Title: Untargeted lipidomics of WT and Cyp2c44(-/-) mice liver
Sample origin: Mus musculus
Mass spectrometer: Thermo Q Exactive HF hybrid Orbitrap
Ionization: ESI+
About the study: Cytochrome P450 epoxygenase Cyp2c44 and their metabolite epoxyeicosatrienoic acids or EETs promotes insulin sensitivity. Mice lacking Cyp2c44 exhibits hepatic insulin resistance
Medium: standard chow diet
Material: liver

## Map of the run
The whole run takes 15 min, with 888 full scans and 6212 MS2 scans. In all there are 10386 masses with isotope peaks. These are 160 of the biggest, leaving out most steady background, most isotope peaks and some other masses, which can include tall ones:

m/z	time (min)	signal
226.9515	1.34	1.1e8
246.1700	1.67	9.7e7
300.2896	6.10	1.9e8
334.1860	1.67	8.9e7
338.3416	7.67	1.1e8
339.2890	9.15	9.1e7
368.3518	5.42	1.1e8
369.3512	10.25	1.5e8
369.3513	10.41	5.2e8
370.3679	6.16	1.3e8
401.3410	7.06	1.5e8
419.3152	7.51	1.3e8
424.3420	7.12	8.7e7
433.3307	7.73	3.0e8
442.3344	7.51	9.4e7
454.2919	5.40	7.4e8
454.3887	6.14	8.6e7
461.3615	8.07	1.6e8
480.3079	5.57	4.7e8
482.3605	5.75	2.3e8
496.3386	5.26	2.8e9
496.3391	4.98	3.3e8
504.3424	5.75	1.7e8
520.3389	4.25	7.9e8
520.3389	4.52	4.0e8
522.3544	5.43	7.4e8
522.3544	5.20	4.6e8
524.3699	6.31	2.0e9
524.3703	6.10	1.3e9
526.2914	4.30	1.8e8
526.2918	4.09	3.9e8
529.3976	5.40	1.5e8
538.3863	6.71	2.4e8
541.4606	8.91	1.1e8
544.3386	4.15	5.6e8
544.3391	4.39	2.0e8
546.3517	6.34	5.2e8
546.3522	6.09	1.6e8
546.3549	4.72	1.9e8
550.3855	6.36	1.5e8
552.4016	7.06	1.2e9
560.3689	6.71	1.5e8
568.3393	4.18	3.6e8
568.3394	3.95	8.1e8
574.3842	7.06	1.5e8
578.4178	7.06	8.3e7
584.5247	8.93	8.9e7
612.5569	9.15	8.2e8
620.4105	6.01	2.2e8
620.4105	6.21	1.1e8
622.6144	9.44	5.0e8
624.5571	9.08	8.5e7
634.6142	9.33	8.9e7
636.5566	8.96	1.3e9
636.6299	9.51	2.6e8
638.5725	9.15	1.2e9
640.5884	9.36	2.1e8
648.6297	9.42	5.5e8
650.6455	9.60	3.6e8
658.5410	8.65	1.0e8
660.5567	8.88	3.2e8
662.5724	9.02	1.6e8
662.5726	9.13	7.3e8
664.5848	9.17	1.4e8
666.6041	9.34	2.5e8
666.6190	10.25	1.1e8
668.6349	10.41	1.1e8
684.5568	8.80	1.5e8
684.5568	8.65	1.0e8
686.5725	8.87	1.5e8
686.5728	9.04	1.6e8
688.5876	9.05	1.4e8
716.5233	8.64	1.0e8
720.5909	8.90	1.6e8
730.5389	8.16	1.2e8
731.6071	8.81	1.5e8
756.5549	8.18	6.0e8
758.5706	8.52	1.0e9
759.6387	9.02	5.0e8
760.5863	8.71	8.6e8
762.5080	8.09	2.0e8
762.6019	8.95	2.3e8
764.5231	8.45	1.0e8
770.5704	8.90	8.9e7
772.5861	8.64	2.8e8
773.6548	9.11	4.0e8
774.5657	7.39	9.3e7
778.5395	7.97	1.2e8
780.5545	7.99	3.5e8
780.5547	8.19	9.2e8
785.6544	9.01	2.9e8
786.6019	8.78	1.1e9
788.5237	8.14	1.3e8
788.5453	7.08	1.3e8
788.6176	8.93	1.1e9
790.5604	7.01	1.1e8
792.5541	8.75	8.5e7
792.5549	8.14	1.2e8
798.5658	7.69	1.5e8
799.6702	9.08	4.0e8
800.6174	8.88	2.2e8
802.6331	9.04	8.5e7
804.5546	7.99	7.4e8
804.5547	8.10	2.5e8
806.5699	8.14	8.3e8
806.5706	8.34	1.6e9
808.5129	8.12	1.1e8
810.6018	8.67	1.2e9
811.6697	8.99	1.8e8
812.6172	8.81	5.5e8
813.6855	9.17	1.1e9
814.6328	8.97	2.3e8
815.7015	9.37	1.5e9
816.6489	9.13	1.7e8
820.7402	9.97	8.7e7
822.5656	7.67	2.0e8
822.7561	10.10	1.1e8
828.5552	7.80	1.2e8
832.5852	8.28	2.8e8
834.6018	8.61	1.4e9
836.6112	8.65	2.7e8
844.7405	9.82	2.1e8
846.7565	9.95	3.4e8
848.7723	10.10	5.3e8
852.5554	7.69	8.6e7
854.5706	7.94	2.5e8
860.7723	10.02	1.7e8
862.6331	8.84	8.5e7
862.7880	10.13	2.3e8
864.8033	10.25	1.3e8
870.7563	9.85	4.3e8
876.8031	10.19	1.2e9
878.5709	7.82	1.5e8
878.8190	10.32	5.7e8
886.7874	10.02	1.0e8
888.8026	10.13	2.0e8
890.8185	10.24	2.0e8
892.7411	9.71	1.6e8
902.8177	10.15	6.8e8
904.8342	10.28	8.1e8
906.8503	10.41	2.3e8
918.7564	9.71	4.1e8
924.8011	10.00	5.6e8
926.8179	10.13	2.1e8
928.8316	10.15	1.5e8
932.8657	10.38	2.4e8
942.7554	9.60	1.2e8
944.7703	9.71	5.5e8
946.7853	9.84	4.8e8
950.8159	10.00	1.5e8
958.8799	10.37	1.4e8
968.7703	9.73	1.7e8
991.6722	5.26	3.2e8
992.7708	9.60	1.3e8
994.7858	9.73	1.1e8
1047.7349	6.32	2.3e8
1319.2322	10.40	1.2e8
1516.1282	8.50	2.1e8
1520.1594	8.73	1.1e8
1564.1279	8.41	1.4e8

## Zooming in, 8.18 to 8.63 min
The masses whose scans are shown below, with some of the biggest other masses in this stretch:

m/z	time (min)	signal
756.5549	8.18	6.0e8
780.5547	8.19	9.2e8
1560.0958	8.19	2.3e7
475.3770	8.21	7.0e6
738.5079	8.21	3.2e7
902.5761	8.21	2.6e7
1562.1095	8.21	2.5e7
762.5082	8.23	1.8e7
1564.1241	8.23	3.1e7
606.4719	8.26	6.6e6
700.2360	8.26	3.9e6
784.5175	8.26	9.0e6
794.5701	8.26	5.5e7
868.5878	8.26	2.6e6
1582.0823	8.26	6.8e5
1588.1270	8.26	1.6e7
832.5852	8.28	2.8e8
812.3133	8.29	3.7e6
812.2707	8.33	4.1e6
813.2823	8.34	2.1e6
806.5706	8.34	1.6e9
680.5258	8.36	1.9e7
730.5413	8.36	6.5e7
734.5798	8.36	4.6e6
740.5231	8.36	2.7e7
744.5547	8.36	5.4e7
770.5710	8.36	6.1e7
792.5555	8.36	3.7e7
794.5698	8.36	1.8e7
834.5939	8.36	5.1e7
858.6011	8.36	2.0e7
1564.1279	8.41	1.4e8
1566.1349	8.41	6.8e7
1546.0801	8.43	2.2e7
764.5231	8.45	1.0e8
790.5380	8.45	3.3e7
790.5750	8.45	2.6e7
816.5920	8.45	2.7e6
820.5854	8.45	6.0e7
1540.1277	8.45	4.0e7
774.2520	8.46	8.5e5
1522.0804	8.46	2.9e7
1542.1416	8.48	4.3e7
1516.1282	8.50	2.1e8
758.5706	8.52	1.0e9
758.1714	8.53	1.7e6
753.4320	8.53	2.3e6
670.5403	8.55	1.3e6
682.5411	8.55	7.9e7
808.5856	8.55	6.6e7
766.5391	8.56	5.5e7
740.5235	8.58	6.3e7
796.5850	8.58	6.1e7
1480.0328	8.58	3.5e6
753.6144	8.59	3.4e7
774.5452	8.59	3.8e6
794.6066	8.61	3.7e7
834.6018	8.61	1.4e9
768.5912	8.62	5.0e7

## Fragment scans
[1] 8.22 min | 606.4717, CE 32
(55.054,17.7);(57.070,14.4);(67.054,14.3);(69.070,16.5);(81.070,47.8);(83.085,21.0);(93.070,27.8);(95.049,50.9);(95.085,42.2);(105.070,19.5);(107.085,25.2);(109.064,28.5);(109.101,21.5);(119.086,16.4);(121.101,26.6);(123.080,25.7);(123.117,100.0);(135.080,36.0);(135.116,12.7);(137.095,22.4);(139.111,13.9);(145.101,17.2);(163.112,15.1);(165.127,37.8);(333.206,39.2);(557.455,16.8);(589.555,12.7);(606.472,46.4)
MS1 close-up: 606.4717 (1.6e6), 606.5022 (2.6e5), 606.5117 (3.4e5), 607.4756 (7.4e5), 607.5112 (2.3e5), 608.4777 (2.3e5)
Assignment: Ion C36H64NO6+, likely [M+NH4]+ of C36H60O6; structure open. This scan alone may not settle the call. Estimated probability 0.84.
Fragment ions: 606.472 precursor; 333.206 C20H29O4+; 165.127 C11H17O+; 163.112 C11H15O+; 145.101 C11H13+; 139.111 C9H15O+; 137.095 C9H13O+; 135.116 C10H15+; 135.080 C9H11O+; 119.086 C9H11+; 109.101 C8H13+; 109.064 C7H9O+; 107.085 C8H11+; 105.070 C8H9+; 95.085 C7H11+; 95.049 C6H7O+; 93.070 C7H9+; 83.085 C6H11+; 81.070 C6H9+; 69.070 C5H9+; 67.054 C5H7+; 57.070 C4H9+; 55.054 C4H7+

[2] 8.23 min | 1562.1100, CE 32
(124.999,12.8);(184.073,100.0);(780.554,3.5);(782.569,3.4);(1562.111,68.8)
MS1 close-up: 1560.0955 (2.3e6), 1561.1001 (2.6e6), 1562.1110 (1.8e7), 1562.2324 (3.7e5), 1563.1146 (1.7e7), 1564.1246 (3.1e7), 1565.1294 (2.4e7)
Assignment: Ion formula probably C86H160N2NaO16P2+.

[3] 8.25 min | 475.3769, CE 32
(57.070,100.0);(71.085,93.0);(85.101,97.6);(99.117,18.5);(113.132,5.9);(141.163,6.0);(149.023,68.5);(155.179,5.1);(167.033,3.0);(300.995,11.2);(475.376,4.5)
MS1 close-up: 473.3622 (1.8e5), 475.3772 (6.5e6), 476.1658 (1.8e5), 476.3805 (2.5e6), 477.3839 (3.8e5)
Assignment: Ion C30H51O4+, likely [M+H]+ of C30H50O4; structure open. Estimated probability 0.87. Likely class: Benzene and substituted derivatives.
Ranked candidates for C30H50O4 [M+H]+: bis(9-methyldecyl) benzene-1,2-dicarboxylate, CC(C)CCCCCCCCOC(=O)c1ccccc1C(=O)OCCCCCCCCC(C)C: 15%; Diundecyl phthalate, CCCCCCCCCCCOC(=O)c1ccccc1C(=O)OCCCCCCCCCCC: 7%; bis(3,7,7-trimethyloctyl) benzene-1,2-dicarboxylate, CC(CCCC(C)(C)C)CCOC(=O)c1ccccc1C(=O)OCCC(C)CCCC(C)(C)C: 5%; not listed: 73%
Fragment ions: 475.376 precursor; 155.179 C11H23+; 149.023 C8H5O3+; 141.163 C10H21+; 113.132 C8H17+; 99.117 C7H15+; 85.101 C6H13+; 71.085 C5H11+; 57.070 C4H9+

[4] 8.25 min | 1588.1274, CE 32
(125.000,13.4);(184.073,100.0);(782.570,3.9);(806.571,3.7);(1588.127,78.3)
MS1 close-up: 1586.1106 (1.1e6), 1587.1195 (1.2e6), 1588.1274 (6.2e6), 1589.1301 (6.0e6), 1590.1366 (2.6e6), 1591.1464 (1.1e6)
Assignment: Ion formula probably C90H161N2O16P2+.
Fragment ions: 1588.127 precursor; 184.073 C5H15NO4P+; 125.000 C2H6O4P+

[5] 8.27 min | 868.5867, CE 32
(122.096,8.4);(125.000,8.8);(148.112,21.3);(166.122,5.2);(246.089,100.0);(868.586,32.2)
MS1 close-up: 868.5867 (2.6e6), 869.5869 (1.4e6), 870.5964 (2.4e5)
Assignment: Small ions: 148.112 C10H14N+, 122.096 C8H12N+. No confident formula. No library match.

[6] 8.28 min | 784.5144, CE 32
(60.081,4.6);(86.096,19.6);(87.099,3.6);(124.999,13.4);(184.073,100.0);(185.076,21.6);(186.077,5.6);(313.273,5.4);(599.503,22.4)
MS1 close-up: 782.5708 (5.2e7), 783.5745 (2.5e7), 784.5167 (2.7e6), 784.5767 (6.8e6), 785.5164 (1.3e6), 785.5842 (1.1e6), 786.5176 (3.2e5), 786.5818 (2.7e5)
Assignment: Ion C42H75NO10P+, likely [M+H]+ of C42H74NO10P; structure open. Estimated probability 0.97. Likely class: Glycerophospholipids. The spectrum may be mixed.
Fragment ions: 599.503 C39H67O4+; 313.273 C19H37O3+; 184.073 C5H15NO4P+; 124.999 C2H6O4P+; 86.096 C5H12N+; 60.081 C3H10N+

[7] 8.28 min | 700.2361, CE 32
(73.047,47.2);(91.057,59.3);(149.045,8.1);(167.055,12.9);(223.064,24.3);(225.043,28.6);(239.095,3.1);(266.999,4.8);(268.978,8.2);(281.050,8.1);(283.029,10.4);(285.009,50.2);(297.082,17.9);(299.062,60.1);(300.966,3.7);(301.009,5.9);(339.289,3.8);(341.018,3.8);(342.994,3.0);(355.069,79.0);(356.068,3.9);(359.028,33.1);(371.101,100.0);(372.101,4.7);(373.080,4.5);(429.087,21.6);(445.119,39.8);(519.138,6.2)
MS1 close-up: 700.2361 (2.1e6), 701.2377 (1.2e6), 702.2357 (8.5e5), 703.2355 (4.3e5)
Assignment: Reads as siloxane background ion. Estimated probability 0.95.

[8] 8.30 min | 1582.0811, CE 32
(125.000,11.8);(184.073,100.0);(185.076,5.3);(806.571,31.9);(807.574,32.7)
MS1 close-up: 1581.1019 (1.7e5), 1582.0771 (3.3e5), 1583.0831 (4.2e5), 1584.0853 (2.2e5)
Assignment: Lipid PC 36:5 (C44H78NO8P, [2M+Na]+); chains and positions are not fixed. This ion alone may not settle the call. Estimated probability 0.90.

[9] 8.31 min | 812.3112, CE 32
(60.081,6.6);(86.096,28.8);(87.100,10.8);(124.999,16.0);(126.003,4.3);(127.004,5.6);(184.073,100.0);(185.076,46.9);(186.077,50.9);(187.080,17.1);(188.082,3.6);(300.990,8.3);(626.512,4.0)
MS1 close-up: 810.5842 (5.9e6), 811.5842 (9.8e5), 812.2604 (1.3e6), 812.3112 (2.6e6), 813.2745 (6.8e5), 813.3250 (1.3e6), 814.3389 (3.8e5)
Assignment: Small ions: 86.096 C5H12N+, 60.081 C3H10N+. No confident formula. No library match.

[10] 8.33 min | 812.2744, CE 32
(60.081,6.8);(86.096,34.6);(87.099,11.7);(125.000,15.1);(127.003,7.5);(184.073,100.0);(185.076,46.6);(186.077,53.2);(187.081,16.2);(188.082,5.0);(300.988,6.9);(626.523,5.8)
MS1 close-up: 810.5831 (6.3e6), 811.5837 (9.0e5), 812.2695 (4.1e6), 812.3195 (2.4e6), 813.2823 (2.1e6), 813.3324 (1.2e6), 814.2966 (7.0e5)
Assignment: Small ions: 127.003 C5H3O4+, 86.096 C5H12N+, 60.081 C3H10N+. No confident formula. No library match.

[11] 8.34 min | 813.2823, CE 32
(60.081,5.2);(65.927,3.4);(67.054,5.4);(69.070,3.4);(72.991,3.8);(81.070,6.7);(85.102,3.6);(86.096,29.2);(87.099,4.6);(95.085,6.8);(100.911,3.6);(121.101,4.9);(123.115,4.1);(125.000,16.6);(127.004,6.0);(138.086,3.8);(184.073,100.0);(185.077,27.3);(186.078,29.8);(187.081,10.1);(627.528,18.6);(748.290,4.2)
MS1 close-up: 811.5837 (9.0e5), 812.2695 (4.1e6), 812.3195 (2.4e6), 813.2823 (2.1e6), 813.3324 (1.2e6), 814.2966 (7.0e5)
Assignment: Small ions: 95.085 C7H11+, 86.096 C5H12N+, 81.070 C6H9+, 67.054 C5H7+, 60.081 C3H10N+. No confident formula. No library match.

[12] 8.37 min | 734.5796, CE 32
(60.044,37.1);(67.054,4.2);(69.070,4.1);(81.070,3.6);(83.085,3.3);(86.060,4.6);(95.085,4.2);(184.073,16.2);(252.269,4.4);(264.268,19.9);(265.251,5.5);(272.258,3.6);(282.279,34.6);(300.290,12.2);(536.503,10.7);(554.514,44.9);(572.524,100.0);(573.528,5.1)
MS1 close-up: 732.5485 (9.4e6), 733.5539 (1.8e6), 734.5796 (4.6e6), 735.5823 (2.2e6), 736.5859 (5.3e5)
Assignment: Ion C40H80NO10+, likely [M+H]+ of C40H79NO10; structure open. Estimated probability 0.88.
Fragment ions: 572.524 C34H70NO5+; 554.514 C34H68NO4+; 536.503 C34H66NO3+; 300.290 C18H38NO2+; 282.279 C18H36NO+; 265.251 C18H33O+; 264.268 C18H34N+; 252.269 C17H34N+; 95.085 C7H11+; 86.060 C4H8NO+; 69.070 C5H9+; 67.054 C5H7+; 60.044 C2H6NO+

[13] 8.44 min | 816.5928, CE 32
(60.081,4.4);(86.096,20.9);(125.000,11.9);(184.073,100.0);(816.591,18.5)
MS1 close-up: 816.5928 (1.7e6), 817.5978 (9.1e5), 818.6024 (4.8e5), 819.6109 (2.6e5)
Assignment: Ion formula probably C46H84NNaO7P+. Estimated probability 0.57.
Fragment ions: 816.591 precursor; 86.096 C5H12N+; 60.081 C3H10N+

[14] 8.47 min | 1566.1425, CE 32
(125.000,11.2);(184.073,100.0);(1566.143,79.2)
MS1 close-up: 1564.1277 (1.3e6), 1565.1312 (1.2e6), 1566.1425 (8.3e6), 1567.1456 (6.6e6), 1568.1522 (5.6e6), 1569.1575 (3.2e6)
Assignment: Ion formula probably C86H164N2NaO16P2+.

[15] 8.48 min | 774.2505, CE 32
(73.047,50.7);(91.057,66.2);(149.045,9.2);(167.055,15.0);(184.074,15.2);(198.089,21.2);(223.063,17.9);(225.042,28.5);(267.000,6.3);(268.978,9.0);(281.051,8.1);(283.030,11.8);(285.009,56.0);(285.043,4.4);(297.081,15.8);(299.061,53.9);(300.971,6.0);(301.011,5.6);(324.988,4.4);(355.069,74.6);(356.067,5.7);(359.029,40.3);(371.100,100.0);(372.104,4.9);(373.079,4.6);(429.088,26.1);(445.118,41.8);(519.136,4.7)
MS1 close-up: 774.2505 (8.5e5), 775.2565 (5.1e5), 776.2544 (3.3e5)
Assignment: Reads as siloxane background ion. Estimated probability 0.95.

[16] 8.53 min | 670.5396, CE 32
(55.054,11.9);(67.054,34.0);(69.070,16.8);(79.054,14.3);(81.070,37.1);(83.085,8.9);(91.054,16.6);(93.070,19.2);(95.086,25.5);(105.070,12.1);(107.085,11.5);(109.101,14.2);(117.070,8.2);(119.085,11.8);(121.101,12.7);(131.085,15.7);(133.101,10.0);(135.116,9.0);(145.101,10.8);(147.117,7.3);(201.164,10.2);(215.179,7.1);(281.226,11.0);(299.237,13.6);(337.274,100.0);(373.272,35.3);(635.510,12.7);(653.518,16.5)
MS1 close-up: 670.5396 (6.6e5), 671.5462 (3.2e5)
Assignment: Ion C42H72NO5+, likely [M+NH4]+ of C42H68O5; structure open. Estimated probability 0.99. Likely class: Glycerolipids.
Fragment ions: 373.272 C24H37O3+; 337.274 C21H37O3+; 299.237 C21H31O+; 281.226 C21H29+; 215.179 C16H23+; 201.164 C15H21+; 147.117 C11H15+; 145.101 C11H13+; 135.116 C10H15+; 133.101 C10H13+; 131.085 C10H11+; 119.085 C9H11+; 117.070 C9H9+; 109.101 C8H13+; 107.085 C8H11+; 105.070 C8H9+; 95.086 C7H11+; 93.070 C7H9+; 91.054 C7H7+; 83.085 C6H11+; 81.070 C6H9+; 79.054 C6H7+; 69.070 C5H9+; 67.054 C5H7+; 55.054 C4H7+

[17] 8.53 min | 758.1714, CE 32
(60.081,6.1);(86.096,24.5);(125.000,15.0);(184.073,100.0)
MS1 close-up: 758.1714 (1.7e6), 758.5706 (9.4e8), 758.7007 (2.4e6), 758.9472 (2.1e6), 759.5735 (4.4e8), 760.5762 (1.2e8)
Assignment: Small ions: 86.096 C5H12N+, 60.081 C3H10N+. No confident formula. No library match. The spectrum may be mixed.

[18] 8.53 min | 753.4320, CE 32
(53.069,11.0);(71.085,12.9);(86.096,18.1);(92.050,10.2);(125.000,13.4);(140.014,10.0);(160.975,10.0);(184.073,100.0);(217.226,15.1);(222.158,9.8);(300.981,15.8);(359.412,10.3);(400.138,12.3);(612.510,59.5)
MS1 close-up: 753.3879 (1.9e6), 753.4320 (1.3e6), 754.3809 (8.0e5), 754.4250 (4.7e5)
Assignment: Small ions: 92.050 C6H6N+, 86.096 C5H12N+, 71.085 C5H11+. No confident formula. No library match. The spectrum may be mixed.

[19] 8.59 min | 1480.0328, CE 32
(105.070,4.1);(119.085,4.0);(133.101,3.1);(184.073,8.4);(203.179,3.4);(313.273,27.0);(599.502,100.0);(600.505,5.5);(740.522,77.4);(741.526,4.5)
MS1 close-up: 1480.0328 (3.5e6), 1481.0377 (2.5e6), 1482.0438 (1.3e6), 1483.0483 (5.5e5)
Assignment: Ion formula C82H149N2O16P2+; adduct and structure open. This ion alone may not settle the call. Some main peaks are unassigned, so the spectrum may be mixed.

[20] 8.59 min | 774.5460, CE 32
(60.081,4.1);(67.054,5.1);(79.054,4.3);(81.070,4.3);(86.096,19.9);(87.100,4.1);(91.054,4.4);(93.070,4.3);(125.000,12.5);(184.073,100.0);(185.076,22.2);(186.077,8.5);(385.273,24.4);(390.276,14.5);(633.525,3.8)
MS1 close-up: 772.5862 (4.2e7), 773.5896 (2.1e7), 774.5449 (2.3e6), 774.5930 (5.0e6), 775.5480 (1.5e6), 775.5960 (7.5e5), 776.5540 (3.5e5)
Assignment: Ion C45H77NO7P+, likely [M+H]+ of C45H76NO7P; structure open. Estimated probability 0.88. Likely class: Glycerophospholipids. The spectrum may be mixed.
Fragment ions: 184.073 C5H15NO4P+; 125.000 C2H6O4P+; 93.070 C7H9+; 91.054 C7H7+; 86.096 C5H12N+; 81.070 C6H9+; 79.054 C6H7+; 67.054 C5H7+; 60.081 C3H10N+

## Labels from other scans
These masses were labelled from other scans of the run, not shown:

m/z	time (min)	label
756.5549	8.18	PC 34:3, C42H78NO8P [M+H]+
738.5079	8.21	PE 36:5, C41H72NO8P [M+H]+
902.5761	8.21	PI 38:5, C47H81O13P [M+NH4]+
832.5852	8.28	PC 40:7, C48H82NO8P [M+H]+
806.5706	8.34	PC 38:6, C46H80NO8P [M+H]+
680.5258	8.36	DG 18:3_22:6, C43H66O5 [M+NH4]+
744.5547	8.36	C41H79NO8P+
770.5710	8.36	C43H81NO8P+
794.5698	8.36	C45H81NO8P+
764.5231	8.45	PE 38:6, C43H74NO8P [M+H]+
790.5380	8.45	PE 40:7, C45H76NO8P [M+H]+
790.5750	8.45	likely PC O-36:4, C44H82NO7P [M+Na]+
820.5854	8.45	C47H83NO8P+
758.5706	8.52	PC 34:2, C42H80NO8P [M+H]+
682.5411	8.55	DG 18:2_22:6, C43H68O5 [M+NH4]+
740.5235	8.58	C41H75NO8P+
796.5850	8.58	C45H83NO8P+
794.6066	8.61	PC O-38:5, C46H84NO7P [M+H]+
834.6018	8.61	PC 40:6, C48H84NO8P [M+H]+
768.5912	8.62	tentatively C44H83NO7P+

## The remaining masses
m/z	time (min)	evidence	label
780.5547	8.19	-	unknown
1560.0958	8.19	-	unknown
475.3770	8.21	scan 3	probably C30H50O4 [M+H]+
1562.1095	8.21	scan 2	tentatively C86H160N2NaO16P2+
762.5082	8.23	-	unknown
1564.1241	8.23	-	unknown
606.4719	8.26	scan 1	probably C36H60O6 [M+NH4]+
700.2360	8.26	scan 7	probably a siloxane background ion
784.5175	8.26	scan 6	probably C42H74NO10P [M+H]+ (the spectrum may be mixed)
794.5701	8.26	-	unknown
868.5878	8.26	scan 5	unknown
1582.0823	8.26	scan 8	likely PC 36:5, C44H78NO8P [2M+Na]+
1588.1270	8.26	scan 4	tentatively C90H161N2O16P2+
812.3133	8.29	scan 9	unknown
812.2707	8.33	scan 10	unknown
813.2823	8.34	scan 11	unknown
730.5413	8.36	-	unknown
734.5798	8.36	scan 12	probably C40H79NO10 [M+H]+
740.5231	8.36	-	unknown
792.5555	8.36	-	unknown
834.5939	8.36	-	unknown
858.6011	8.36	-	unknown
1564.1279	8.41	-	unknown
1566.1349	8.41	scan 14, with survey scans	probably an isotope peak of 1564.1279, and not the ion that its scan alone suggests
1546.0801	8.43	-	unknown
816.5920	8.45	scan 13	tentatively C46H84NNaO7P+
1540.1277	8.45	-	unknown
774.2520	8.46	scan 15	probably a siloxane background ion
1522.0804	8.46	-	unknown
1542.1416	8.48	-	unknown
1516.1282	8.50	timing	probably [2M+H]+ of the molecule that gives 758.5706 (PC 34:2)
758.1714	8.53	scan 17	unknown
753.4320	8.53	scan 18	unknown
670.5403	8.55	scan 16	probably C42H68O5 [M+NH4]+
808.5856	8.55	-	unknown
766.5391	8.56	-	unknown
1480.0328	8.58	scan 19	probably C82H149N2O16P2+ (the spectrum may be mixed)
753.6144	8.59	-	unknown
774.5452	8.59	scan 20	probably C45H76NO7P [M+H]+ (the spectrum may be mixed)

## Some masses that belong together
- At 8.52 min, 2 masses probably come from one molecule, PC 34:2 (C42H80NO8P): 758.5706 [M+H]+ and 1516.1282 [2M+H]+.